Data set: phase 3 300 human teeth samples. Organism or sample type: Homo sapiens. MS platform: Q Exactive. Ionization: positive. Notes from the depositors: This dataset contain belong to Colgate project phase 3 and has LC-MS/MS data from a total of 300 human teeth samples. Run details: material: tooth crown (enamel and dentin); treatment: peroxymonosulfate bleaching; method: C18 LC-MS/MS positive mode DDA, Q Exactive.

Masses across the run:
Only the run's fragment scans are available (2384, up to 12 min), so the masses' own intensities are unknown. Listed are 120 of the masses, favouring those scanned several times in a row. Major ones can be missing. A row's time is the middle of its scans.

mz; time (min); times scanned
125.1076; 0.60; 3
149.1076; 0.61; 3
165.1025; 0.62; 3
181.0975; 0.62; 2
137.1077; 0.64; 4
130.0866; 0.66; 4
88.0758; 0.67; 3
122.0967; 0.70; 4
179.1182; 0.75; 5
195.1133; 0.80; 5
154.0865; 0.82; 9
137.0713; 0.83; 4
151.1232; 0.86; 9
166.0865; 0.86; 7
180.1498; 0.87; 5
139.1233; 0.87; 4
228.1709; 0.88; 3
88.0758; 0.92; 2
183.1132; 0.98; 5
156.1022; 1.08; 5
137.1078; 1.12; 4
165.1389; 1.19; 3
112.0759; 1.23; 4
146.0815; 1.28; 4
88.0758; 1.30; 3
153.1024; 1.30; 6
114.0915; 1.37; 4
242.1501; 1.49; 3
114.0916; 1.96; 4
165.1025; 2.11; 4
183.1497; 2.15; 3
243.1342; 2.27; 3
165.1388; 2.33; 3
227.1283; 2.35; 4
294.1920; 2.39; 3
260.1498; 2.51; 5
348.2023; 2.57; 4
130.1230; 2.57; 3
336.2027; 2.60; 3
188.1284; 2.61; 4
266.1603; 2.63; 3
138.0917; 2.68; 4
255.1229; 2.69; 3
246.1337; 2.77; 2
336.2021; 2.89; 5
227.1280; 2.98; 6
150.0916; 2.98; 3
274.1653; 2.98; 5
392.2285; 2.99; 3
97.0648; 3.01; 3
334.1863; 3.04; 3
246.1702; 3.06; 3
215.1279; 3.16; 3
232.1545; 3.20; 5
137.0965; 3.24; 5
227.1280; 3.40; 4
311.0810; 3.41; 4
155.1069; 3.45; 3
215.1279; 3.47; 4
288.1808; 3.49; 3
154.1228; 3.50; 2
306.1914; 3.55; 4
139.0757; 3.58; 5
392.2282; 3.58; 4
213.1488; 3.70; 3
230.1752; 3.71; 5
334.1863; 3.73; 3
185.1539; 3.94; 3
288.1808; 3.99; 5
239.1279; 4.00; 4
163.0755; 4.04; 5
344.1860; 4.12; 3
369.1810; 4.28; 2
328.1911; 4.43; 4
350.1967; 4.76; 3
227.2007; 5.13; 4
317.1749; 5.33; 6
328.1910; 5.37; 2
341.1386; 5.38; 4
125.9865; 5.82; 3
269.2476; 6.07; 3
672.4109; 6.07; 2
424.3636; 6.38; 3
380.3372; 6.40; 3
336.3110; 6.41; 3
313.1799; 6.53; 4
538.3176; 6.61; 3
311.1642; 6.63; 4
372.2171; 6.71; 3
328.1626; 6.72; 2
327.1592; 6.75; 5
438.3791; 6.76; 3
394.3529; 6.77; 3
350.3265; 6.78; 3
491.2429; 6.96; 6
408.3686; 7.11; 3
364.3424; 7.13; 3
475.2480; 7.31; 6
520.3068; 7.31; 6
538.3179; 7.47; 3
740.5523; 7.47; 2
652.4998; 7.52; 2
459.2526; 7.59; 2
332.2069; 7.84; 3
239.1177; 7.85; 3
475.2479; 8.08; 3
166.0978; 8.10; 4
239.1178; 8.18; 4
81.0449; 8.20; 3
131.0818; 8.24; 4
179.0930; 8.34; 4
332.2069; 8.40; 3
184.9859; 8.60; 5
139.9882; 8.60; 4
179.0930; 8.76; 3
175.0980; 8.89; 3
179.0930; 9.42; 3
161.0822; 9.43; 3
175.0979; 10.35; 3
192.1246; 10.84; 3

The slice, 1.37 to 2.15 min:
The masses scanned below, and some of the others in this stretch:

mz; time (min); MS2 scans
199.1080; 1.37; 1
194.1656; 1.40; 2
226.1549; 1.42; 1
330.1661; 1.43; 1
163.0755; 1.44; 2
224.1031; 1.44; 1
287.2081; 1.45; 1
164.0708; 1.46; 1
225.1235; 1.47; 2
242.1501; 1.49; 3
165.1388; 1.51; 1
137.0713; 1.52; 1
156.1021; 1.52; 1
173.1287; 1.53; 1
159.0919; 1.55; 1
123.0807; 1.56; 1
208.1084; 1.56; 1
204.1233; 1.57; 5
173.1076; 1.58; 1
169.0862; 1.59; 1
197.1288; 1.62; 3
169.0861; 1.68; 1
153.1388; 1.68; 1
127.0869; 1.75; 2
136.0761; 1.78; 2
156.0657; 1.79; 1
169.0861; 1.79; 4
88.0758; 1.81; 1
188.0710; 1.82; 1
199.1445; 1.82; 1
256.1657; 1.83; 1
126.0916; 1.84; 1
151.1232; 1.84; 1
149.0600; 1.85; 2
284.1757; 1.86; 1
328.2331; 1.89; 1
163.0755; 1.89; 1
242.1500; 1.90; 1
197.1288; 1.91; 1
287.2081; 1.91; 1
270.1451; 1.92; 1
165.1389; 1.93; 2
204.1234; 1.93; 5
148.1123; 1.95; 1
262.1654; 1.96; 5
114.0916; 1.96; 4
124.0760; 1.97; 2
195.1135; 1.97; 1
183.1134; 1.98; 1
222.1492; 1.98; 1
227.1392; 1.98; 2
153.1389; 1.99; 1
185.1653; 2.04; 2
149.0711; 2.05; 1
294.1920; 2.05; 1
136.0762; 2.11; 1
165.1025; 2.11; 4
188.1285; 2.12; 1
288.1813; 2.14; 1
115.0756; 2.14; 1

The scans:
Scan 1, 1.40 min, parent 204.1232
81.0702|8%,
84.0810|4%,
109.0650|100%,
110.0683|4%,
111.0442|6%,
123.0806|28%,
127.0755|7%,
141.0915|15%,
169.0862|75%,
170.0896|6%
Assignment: The ion is C9H18NO4+. Class: Lactones.
Annotated peaks: 169.0862 C9H13O3+ (H2O + NH3 lost); 141.0915 C8H13O2+ (CH5NO2 lost); 127.0755 C7H11O2+ (C2H7NO2 lost); 111.0442 C6H7O2+; 109.0650 C7H9O+; 81.0702 C6H9+

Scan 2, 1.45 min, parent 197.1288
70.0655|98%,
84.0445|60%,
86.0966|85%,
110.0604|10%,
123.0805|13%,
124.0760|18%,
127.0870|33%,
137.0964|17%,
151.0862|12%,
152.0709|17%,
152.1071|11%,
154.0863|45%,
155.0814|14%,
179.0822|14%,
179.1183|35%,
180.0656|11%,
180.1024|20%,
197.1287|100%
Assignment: The ion is C10H17N2O2+.
Annotated peaks: 197.1287 C10H17N2O2+ (precursor); 180.1024 C10H14NO2+ (NH3 lost); 179.1183 C10H15N2O+ (H2O lost); 155.0814 C7H11N2O2+ (C3H6 lost); 154.0863 C8H12NO2+ (C2H5N lost); 152.1071 C9H14NO+ (CH3NO lost); 152.0709 C8H10NO2+ (C2H7N lost); 151.0862 C8H11N2O+ (C2H6O lost); 137.0964 C9H13O+ (CH4N2O lost); 127.0870 C6H11N2O+ (C4H6O lost); 124.0760 C7H10NO+ (C3H7NO lost); 110.0604 C6H8NO+ (C4H9NO lost); 86.0966 C5H12N+; 84.0445 C4H6NO+; 70.0655 C4H8N+

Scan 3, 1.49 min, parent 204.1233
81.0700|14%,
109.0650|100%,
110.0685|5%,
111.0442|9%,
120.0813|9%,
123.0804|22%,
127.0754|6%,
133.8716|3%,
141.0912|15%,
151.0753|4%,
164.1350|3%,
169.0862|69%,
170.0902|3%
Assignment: The ion is C9H18NO4+. Class: Lactones.
Annotated peaks: 169.0862 C9H13O3+ (H2O + NH3 lost); 141.0912 C8H13O2+ (CH5NO2 lost); 127.0754 C7H11O2+ (C2H7NO2 lost); 111.0442 C6H7O2+; 109.0650 C7H9O+; 81.0700 C6H9+

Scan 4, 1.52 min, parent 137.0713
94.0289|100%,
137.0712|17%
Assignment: The ion is C7H9N2O+.
Annotated peaks: 137.0712 C7H9N2O+ (precursor); 94.0289 C5H4NO+ (C2H5N lost)

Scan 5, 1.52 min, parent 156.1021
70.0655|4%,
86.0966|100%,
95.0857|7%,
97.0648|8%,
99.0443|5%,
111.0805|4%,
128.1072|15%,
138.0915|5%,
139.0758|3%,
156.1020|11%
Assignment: Likely formula C8H13NO2 ([M+H]+, ion C8H14NO2+).
Annotated peaks: 156.1020 C8H14NO2+ (precursor); 138.0915 C8H12NO+ (H2O lost); 128.1072 C7H14NO+ (CO lost); 111.0805 C7H11O+ (CH3NO lost); 99.0443 C5H7O2+ (C3H7N lost); 97.0648 C6H9O+ (C2H5NO lost); 95.0857 C7H11+ (CH3NO2 lost); 86.0966 C5H12N+ (C3H2O2 lost); 70.0655 C4H8N+ (C4H6O2 lost)

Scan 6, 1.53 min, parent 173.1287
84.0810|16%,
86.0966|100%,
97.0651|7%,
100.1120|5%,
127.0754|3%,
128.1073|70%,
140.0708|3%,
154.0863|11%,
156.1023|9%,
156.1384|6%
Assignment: Appears at about the same time as scan 5, and the two masses fit one molecule, C8H13NO2, as [M+H]+ there and [M+NH4]+ here. The ion is then C8H17N2O2+.
Ranked candidates for C8H16N2O2 [M+H]+: N-(5-formamidopentyl)acetamide, CC(=O)NCCCCCNC=O (in silico), p=11%; 2-acetamido-4-methylpentanamide, CC(=O)NC(CC(C)C)C(N)=O, p=4%; something else, p=85%
Annotated peaks: 156.1023 C8H14NO2+ (NH3 lost); 128.1073 C7H14NO+ (CH3NO lost); 100.1120 C6H14N+ (C2H3NO2 lost); 97.0651 C6H9O+ (C2H8N2O lost); 86.0966 C5H12N+ (C3H5NO2 lost); 84.0810 C5H10N+ (C3H7NO2 lost)

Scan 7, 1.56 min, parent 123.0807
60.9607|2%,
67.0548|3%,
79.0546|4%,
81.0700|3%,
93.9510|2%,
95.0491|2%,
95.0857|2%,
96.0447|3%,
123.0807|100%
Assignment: Likely formula C8H10O ([M+H]+, ion C8H11O+).
Ranked candidates for C8H10O [M+H]+: 4-Ethylphenol, CCc1ccc(O)cc1, p=17%; 2-Ethylphenol, CCc1ccccc1O, p=5%; 3-Ethylphenol, CCc1cccc(O)c1, p=5%; something else, p=73%
Annotated peaks: 95.0857 C7H11+ (CO lost); 95.0491 C6H7O+ (C2H4 lost); 81.0700 C6H9+ (C2H2O lost); 79.0546 C6H7+ (C2H4O lost); 67.0548 C5H7+ (C3H4O lost)

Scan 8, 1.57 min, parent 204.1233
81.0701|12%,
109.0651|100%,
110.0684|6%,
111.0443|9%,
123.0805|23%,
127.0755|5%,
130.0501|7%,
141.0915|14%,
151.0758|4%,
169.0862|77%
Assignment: The ion is C9H18NO4+. Class: Lactones.
Annotated peaks: 169.0862 C9H13O3+ (H2O + NH3 lost); 141.0915 C8H13O2+ (CH5NO2 lost); 127.0755 C7H11O2+ (C2H7NO2 lost); 111.0443 C6H7O2+; 109.0651 C7H9O+; 81.0701 C6H9+

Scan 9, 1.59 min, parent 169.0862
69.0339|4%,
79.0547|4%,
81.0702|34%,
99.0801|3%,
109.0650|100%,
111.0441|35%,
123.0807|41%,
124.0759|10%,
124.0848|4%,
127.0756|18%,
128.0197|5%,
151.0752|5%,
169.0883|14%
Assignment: The ion is C9H13O3+.
Annotated peaks: 151.0752 C9H11O2+ (H2O lost); 127.0756 C7H11O2+ (C2H2O lost); 111.0441 C6H7O2+ (C3H6O lost); 109.0650 C7H9O+ (C2H4O2 lost); 81.0702 C6H9+ (C3H4O3 lost)

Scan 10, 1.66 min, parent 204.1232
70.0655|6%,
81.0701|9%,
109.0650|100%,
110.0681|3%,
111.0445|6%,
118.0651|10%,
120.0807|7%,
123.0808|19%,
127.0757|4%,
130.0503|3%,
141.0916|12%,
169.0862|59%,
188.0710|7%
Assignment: Likely formula C9H14O4 ([M+NH4]+, ion C9H18NO4+). Class: Lactones.
Ranked candidates for C9H14O4 [M+NH4]+: 3-(2,2-dimethyl-5-oxooxolan-3-yl)propanoic acid, CC1(C)OC(=O)CC1CCC(=O)O, p=6%; 3-hydroxy-5,5-dimethyl-3-(2-oxopropyl)oxolan-2-one, CC(=O)CC1(O)CC(C)(C)OC1=O, p=4%; something else, p=90%
Annotated peaks: 169.0862 C9H13O3+ (H2O + NH3 lost); 141.0916 C8H13O2+ (CH5NO2 lost); 127.0757 C7H11O2+ (C2H7NO2 lost); 111.0445 C6H7O2+; 109.0650 C7H9O+; 81.0701 C6H9+

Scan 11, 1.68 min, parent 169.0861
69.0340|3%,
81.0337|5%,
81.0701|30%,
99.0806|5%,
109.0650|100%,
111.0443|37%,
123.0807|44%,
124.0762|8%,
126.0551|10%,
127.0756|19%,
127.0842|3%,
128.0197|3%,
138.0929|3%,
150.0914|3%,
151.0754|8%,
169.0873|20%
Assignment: The ion is C9H13O3+.
Annotated peaks: 169.0873 C9H13O3+ (precursor); 151.0754 C9H11O2+ (H2O lost); 127.0756 C7H11O2+ (C2H2O lost); 111.0443 C6H7O2+ (C3H6O lost); 109.0650 C7H9O+ (C2H4O2 lost); 99.0806 C6H11O+ (C3H2O2 lost); 81.0701 C6H9+ (C3H4O3 lost); 81.0337 C5H5O+ (C4H8O2 lost)

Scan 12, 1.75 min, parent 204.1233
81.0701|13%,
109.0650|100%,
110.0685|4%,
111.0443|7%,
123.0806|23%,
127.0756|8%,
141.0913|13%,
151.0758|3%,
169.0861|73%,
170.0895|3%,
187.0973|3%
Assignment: The ion is C9H18NO4+. Class: Lactones.
Annotated peaks: 169.0861 C9H13O3+ (H2O + NH3 lost); 141.0913 C8H13O2+ (CH5NO2 lost); 127.0756 C7H11O2+ (C2H7NO2 lost); 111.0443 C6H7O2+; 109.0650 C7H9O+; 81.0701 C6H9+

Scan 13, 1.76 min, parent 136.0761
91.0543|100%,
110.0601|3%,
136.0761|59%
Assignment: The ion is C8H10NO+. Class: Benzene and substituted derivatives.
Annotated peaks: 136.0761 C8H10NO+ (precursor); 91.0543 C7H7+ (CH3NO lost)

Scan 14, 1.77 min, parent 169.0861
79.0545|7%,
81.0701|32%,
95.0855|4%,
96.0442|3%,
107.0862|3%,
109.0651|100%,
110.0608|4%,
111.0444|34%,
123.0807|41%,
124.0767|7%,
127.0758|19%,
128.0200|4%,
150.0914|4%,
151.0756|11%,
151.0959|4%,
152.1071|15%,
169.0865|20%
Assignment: The ion is C9H13O3+.
Annotated peaks: 169.0865 C9H13O3+ (precursor); 151.0756 C9H11O2+ (H2O lost); 127.0758 C7H11O2+ (C2H2O lost); 111.0444 C6H7O2+ (C3H6O lost); 109.0651 C7H9O+ (C2H4O2 lost); 81.0701 C6H9+ (C3H4O3 lost); 79.0545 C6H7+ (C3H6O3 lost)

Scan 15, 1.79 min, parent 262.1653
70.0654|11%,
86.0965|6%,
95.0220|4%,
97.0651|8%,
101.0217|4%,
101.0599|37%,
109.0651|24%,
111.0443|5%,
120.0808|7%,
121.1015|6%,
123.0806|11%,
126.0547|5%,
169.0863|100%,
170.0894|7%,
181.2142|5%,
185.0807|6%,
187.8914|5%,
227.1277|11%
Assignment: Likely formula C12H20O5 ([M+NH4]+, ion C12H24NO5+).
Annotated peaks: 227.1277 C12H19O4+ (H2O + NH3 lost); 185.0807 C9H13O4+; 169.0863 C9H13O3+; 121.1015 C9H13+; 111.0443 C6H7O2+; 109.0651 C7H9O+; 101.0599 C5H9O2+; 97.0651 C6H9O+

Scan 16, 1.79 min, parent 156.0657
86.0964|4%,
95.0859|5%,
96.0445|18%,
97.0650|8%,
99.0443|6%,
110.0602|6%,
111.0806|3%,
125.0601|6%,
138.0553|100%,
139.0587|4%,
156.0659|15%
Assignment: Likely formula C7H9NO3 ([M+H]+, ion C7H10NO3+).
Ranked candidates for C7H9NO3 [M+H]+: 3-(5-oxo-1,2-dihydropyrrol-4-yl)propanoic acid, O=C(O)CCC1=CCNC1=O, p=21%; 3-(5-methyl-1,3-oxazol-4-yl)propanoic acid, Cc1ocnc1CCC(=O)O, p=5%; something else, p=74%
Annotated peaks: 156.0659 C7H10NO3+ (precursor); 138.0553 C7H8NO2+ (H2O lost); 110.0602 C6H8NO+ (CH2O2 lost); 99.0443 C5H7O2+ (C2H3NO lost); 97.0650 C6H9O+ (CHNO2 lost); 96.0445 C5H6NO+ (C2H4O2 lost)

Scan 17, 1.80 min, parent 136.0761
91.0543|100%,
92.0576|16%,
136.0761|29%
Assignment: The ion is C8H10NO+.
Annotated peaks: 136.0761 C8H10NO+ (precursor); 91.0543 C7H7+ (CH3NO lost)

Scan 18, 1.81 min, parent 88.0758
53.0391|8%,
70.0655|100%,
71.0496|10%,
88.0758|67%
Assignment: Likely formula C4H9NO ([M+H]+, ion C4H10NO+).
Ranked candidates for C4H9NO [M+H]+: 3-aminobut-3-en-2-ol, C=C(N)C(C)O, p=12%; 1-aminobut-3-en-1-ol, C=CCC(N)O, p=4%; 2-methylazetidin-2-ol, CC1(O)CCN1, p=4%; something else, p=80%
Annotated peaks: 88.0758 C4H10NO+ (precursor); 71.0496 C4H7O+ (NH3 lost); 70.0655 C4H8N+ (H2O lost); 53.0391 C4H5+ (H2O + NH3 lost)

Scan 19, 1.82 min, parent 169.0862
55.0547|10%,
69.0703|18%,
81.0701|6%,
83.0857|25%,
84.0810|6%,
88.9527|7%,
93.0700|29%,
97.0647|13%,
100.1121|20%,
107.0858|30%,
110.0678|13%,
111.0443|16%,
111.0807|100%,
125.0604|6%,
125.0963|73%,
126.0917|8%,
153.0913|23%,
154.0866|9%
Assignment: The ion is C9H13O3+.
Annotated peaks: 125.0963 C8H13O+ (CO2 lost); 125.0604 C7H9O2+ (C2H4O lost); 111.0807 C7H11O+ (C2H2O2 lost); 111.0443 C6H7O2+ (C3H6O lost); 107.0858 C8H11+ (CH2O3 lost); 97.0647 C6H9O+ (C3H4O2 lost); 93.0700 C7H9+ (C2H4O3 lost); 83.0857 C6H11+ (C3H2O3 lost); 81.0701 C6H9+ (C3H4O3 lost); 69.0703 C5H9+; 55.0547 C4H7+

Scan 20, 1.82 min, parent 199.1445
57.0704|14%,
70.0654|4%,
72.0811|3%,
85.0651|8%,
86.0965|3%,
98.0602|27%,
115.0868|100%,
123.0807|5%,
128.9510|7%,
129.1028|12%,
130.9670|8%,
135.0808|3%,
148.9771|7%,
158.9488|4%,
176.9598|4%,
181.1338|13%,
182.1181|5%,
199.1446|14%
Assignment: The ion is C10H19N2O2+.
Annotated peaks: 199.1446 C10H19N2O2+ (precursor); 182.1181 C10H16NO2+ (NH3 lost); 181.1338 C10H17N2O+ (H2O lost); 129.1028 C6H13N2O+ (C4H6O lost); 115.0868 C5H11N2O+ (C5H8O lost); 98.0602 C5H8NO+; 85.0651 C5H9O+; 57.0704 C4H9+

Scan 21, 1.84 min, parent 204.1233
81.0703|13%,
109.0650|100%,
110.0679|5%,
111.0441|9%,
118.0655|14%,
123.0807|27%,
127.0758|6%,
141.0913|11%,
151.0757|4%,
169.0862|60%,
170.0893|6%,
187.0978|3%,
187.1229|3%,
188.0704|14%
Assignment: The ion is C9H18NO4+. Class: Lactones.
Annotated peaks: 169.0862 C9H13O3+ (H2O + NH3 lost); 141.0913 C8H13O2+ (CH5NO2 lost); 127.0758 C7H11O2+ (C2H7NO2 lost); 111.0441 C6H7O2+; 109.0650 C7H9O+; 81.0703 C6H9+

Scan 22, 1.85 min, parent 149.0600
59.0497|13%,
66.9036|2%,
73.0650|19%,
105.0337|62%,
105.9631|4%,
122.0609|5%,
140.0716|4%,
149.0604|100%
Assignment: The ion is C9H9O2+.
Ranked candidates: 2-Hydroxyethyl benzoate, O=C(OCCO)c1ccccc1 as [M+H-H2O]+, p=22%; Vinyl benzoate, C=COC(=O)c1ccccc1 as [M+H]+, p=5%; Cinnamic acid, O=C(O)C=Cc1ccccc1 as [M+H]+, p=4%; something else, p=69%
Annotated peaks: 149.0604 C9H9O2+ (precursor); 105.0337 C7H5O+ (C2H4O lost)

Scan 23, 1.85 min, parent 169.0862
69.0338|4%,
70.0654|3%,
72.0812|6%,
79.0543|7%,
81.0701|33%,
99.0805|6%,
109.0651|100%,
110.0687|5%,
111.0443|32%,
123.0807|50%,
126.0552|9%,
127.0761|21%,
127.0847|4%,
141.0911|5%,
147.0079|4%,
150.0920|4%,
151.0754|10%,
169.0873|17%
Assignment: The ion is C9H13O3+.
Annotated peaks: 169.0873 C9H13O3+ (precursor); 151.0754 C9H11O2+ (H2O lost); 141.0911 C8H13O2+ (CO lost); 127.0761 C7H11O2+ (C2H2O lost); 111.0443 C6H7O2+ (C3H6O lost); 109.0651 C7H9O+ (C2H4O2 lost); 99.0805 C6H11O+ (C3H2O2 lost); 81.0701 C6H9+ (C3H4O3 lost); 79.0543 C6H7+ (C3H6O3 lost)

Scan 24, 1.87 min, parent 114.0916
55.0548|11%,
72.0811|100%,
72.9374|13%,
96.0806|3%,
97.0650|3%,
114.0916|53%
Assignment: The ion is C6H12NO+.
Annotated peaks: 114.0916 C6H12NO+ (precursor); 72.0811 C4H10N+ (C2H2O lost); 55.0548 C4H7+ (C2H5NO lost)

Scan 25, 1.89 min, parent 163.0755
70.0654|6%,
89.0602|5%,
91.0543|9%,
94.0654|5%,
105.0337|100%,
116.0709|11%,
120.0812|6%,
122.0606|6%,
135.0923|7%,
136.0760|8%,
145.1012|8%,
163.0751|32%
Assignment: Likely formula C10H10O2 ([M+H]+, ion C10H11O2+).
Ranked candidates for C10H10O2 [M+H]+: Allyl benzoate, C=CCOC(=O)c1ccccc1, p=39%; Benzoylacetone, CC(=O)CC(=O)c1ccccc1, p=16%; oxetan-2-yl(phenyl)methanone, O=C(c1ccccc1)C1CCO1, p=8%; something else, p=37%
Annotated peaks: 163.0751 C10H11O2+ (precursor); 105.0337 C7H5O+ (C3H6O lost); 91.0543 C7H7+ (C3H4O2 lost)

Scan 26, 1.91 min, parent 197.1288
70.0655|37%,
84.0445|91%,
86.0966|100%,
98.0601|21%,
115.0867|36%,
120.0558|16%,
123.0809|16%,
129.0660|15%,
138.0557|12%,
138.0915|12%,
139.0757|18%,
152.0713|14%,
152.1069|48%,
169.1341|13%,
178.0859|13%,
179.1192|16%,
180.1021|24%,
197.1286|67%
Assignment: The ion is C10H17N2O2+.
Annotated peaks: 197.1286 C10H17N2O2+ (precursor); 180.1021 C10H14NO2+ (NH3 lost); 179.1192 C10H15N2O+ (H2O lost); 169.1341 C9H17N2O+ (CO lost); 152.1069 C9H14NO+ (CH3NO lost); 152.0713 C8H10NO2+ (C2H7N lost); 139.0757 C8H11O2+ (C2H6N2 lost); 138.0915 C8H12NO+ (C2H5NO lost); 138.0557 C7H8NO2+ (C3H9N lost); 129.0660 C5H9N2O2+ (C5H8 lost); 115.0867 C5H11N2O+ (C5H6O lost); 98.0601 C5H8NO+ (C5H9NO lost); 86.0966 C5H12N+; 84.0445 C4H6NO+; 70.0655 C4H8N+

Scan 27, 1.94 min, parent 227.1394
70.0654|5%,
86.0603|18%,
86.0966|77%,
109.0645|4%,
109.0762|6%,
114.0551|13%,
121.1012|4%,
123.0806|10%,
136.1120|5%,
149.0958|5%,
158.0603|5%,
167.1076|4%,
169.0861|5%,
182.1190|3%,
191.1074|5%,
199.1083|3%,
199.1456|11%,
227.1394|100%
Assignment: Likely formula C11H18N2O3 ([M+H]+, ion C11H19N2O3+).
Ranked candidates for C11H18N2O3 [M+H]+: CC(C)CC1NC(=O)C2C(O)CCN2C1=O, p=26%; cyclo(L-Leu-L-4-Hyp), CC(C)CC1NC(=O)C2CC(O)CN2C1=O, p=15%; CCC(C)C1NC(=O)C2CC(O)CN2C1=O, p=6%; CCC(C)C1NC(=O)C2C(O)CCN2C1=O, p=5%; CC(C)CC1N=C(O)C2CCC(O)N2C1=O, p=5%; something else, p=43%
Annotated peaks: 227.1394 C11H19N2O3+ (precursor); 199.1083 C9H15N2O3+ (C2H4 lost); 169.0861 C9H13O3+ (C2H6N2 lost); 167.1076 C10H15O2+ (CH4N2O lost); 149.0958 C10H13O+ (CH6N2O2 lost); 136.1120 C9H14N+ (C2H5NO3 lost); 121.1012 C9H13+; 114.0551 C5H8NO2+; 109.0762 C6H9N2+; 109.0645 C7H9O+; 86.0966 C5H12N+; 86.0603 C4H8NO+; 70.0654 C4H8N+

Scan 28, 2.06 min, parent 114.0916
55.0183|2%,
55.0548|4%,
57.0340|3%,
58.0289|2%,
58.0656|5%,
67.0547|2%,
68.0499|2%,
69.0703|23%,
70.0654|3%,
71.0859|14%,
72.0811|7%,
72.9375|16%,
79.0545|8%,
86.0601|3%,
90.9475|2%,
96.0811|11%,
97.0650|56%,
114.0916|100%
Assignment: The ion is C6H12NO+.
Annotated peaks: 114.0916 C6H12NO+ (precursor); 97.0650 C6H9O+ (NH3 lost); 96.0811 C6H10N+ (H2O lost); 86.0601 C4H8NO+ (C2H4 lost); 79.0545 C6H7+ (H2O + NH3 lost); 72.0811 C4H10N+ (C2H2O lost); 71.0859 C5H11+ (HNCO lost); 70.0654 C4H8N+ (C2H4O lost); 69.0703 C5H9+ (CH3NO lost); 67.0547 C5H7+ (CH5NO lost); 58.0656 C3H8N+ (C3H4O lost); 57.0340 C3H5O+ (C3H7N lost); 55.0548 C4H7+ (C2H5NO lost)

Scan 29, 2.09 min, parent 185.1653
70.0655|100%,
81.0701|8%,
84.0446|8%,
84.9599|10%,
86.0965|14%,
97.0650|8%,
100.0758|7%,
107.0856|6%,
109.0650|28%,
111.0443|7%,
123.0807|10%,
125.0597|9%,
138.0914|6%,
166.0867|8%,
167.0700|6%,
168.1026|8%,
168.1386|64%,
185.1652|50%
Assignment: The ion is C10H21N2O+.
Annotated peaks: 185.1652 C10H21N2O+ (precursor); 168.1386 C10H18NO+ (NH3 lost); 107.0856 C8H11+; 100.0758 C5H10NO+ (C5H11N lost); 97.0650 C6H9O+ (C4H12N2 lost); 86.0965 C5H12N+ (C5H9NO lost); 84.0446 C4H6NO+; 81.0701 C6H9+; 70.0655 C4H8N+

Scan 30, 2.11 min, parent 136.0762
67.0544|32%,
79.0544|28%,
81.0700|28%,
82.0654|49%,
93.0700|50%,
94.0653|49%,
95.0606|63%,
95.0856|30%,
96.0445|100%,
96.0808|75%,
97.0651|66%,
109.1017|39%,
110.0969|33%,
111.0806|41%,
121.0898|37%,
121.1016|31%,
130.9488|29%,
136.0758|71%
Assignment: The ion is C8H10NO+.
Annotated peaks: 136.0758 C8H10NO+ (precursor); 97.0651 C6H9O+ (C2HN lost); 96.0445 C5H6NO+ (C3H4 lost); 94.0653 C6H8N+ (C2H2O lost); 93.0700 C7H9+ (HNCO lost); 82.0654 C5H8N+ (C3H2O lost); 81.0700 C6H9+ (C2HNO lost); 79.0544 C6H7+ (C2H3NO lost); 67.0544 C5H7+ (C3H3NO lost)

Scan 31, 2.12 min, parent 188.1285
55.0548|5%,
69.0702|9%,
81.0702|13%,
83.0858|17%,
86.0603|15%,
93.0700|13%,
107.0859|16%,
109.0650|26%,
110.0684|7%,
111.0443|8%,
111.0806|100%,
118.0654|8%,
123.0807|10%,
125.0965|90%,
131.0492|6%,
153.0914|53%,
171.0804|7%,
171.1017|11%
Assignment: Likely formula C9H14O3 ([M+NH4]+, ion C9H18NO3+). Class: Lactones.
Ranked candidates for C9H14O3 [M+NH4]+: 5-acetyl-4,4,5-trimethyloxolan-2-one, CC(=O)C1(C)OC(=O)CC1(C)C, p=6%; 7-acetyl-7-methyloxepan-2-one, CC(=O)C1(C)CCCCC(=O)O1, p=4%; something else, p=90%
Annotated peaks: 171.1017 C9H15O3+ (NH3 lost); 153.0914 C9H13O2+ (H2O + NH3 lost); 125.0965 C8H13O+ (CH5NO2 lost); 111.0806 C7H11O+ (C2H7NO2 lost); 111.0443 C6H7O2+; 109.0650 C7H9O+; 107.0859 C8H11+; 93.0700 C7H9+; 83.0858 C6H11+; 81.0702 C6H9+; 69.0702 C5H9+; 55.0548 C4H7+

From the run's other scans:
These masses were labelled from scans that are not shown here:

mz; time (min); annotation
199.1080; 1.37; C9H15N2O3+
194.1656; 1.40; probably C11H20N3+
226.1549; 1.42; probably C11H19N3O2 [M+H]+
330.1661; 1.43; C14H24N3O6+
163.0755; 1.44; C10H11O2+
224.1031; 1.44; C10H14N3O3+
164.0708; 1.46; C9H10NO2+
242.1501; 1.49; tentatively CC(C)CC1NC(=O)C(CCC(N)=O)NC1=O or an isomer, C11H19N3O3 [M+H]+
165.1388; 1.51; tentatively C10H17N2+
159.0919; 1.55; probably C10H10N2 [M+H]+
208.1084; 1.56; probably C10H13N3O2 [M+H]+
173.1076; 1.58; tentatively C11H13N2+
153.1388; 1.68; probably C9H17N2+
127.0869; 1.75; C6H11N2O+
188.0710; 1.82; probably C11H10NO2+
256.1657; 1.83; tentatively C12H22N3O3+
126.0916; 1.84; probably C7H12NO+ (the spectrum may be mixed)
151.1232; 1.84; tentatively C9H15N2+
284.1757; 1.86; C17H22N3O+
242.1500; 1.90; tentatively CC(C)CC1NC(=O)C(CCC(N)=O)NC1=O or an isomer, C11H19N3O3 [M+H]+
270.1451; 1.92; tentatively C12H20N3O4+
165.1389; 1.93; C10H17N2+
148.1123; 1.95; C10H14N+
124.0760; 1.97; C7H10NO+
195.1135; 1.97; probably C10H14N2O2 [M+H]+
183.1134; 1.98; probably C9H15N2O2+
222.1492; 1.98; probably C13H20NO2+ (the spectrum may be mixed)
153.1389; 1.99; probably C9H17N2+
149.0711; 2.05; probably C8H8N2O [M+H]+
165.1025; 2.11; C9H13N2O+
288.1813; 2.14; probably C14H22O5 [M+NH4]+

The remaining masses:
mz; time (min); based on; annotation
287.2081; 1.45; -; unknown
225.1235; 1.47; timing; probably [M+H-NH3]+ of the molecule that gives 242.1501 (tentatively CC(C)CC1NC(=O)C(CCC(N)=O)NC1=O or an isomer)
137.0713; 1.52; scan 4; C7H9N2O+
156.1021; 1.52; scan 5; probably C8H13NO2 [M+H]+
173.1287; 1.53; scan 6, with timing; probably [M+NH4]+ of the molecule that gives 156.1021 (C8H13NO2)
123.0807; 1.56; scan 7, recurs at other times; probably C8H10O [M+H]+ (perhaps background, or a peak's tail)
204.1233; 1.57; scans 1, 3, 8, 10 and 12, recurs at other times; probably C9H14O4 [M+NH4]+ (perhaps background, or a peak's tail)
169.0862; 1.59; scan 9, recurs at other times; C9H13O3+ (perhaps background, or a peak's tail)
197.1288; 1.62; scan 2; C10H17N2O2+
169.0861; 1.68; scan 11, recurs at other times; C9H13O3+ (perhaps background, or a peak's tail)
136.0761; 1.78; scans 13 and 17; C8H10NO+
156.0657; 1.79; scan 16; probably C7H9NO3 [M+H]+
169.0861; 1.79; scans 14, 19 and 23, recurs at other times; C9H13O3+ (perhaps background, or a peak's tail)
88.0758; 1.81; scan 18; probably C4H9NO [M+H]+
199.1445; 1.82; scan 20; C10H19N2O2+
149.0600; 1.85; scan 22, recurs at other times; C9H9O2+ (perhaps background, or a peak's tail)
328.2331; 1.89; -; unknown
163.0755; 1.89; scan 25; probably C10H10O2 [M+H]+
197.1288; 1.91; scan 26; C10H17N2O2+
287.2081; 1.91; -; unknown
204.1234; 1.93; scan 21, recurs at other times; C9H18NO4+ (perhaps background, or a peak's tail)
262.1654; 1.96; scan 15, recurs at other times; probably C12H20O5 [M+NH4]+ (perhaps background, or a peak's tail)
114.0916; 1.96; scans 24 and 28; C6H12NO+
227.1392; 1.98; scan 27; probably C11H18N2O3 [M+H]+
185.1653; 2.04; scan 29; C10H21N2O+
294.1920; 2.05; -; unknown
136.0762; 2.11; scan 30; C8H10NO+
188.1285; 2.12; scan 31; probably C9H14O3 [M+NH4]+
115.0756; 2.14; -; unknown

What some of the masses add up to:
- At 1.49 min, 2 masses probably come from one molecule, tentatively CC(C)CC1NC(=O)C(CCC(N)=O)NC1=O or an isomer (C11H19N3O3): 242.1501 [M+H]+ and 225.1235 [M+H-NH3]+.
- At 1.52 min, 2 masses probably come from one molecule, C8H13NO2: 156.1021 [M+H]+ and 173.1287 [M+NH4]+.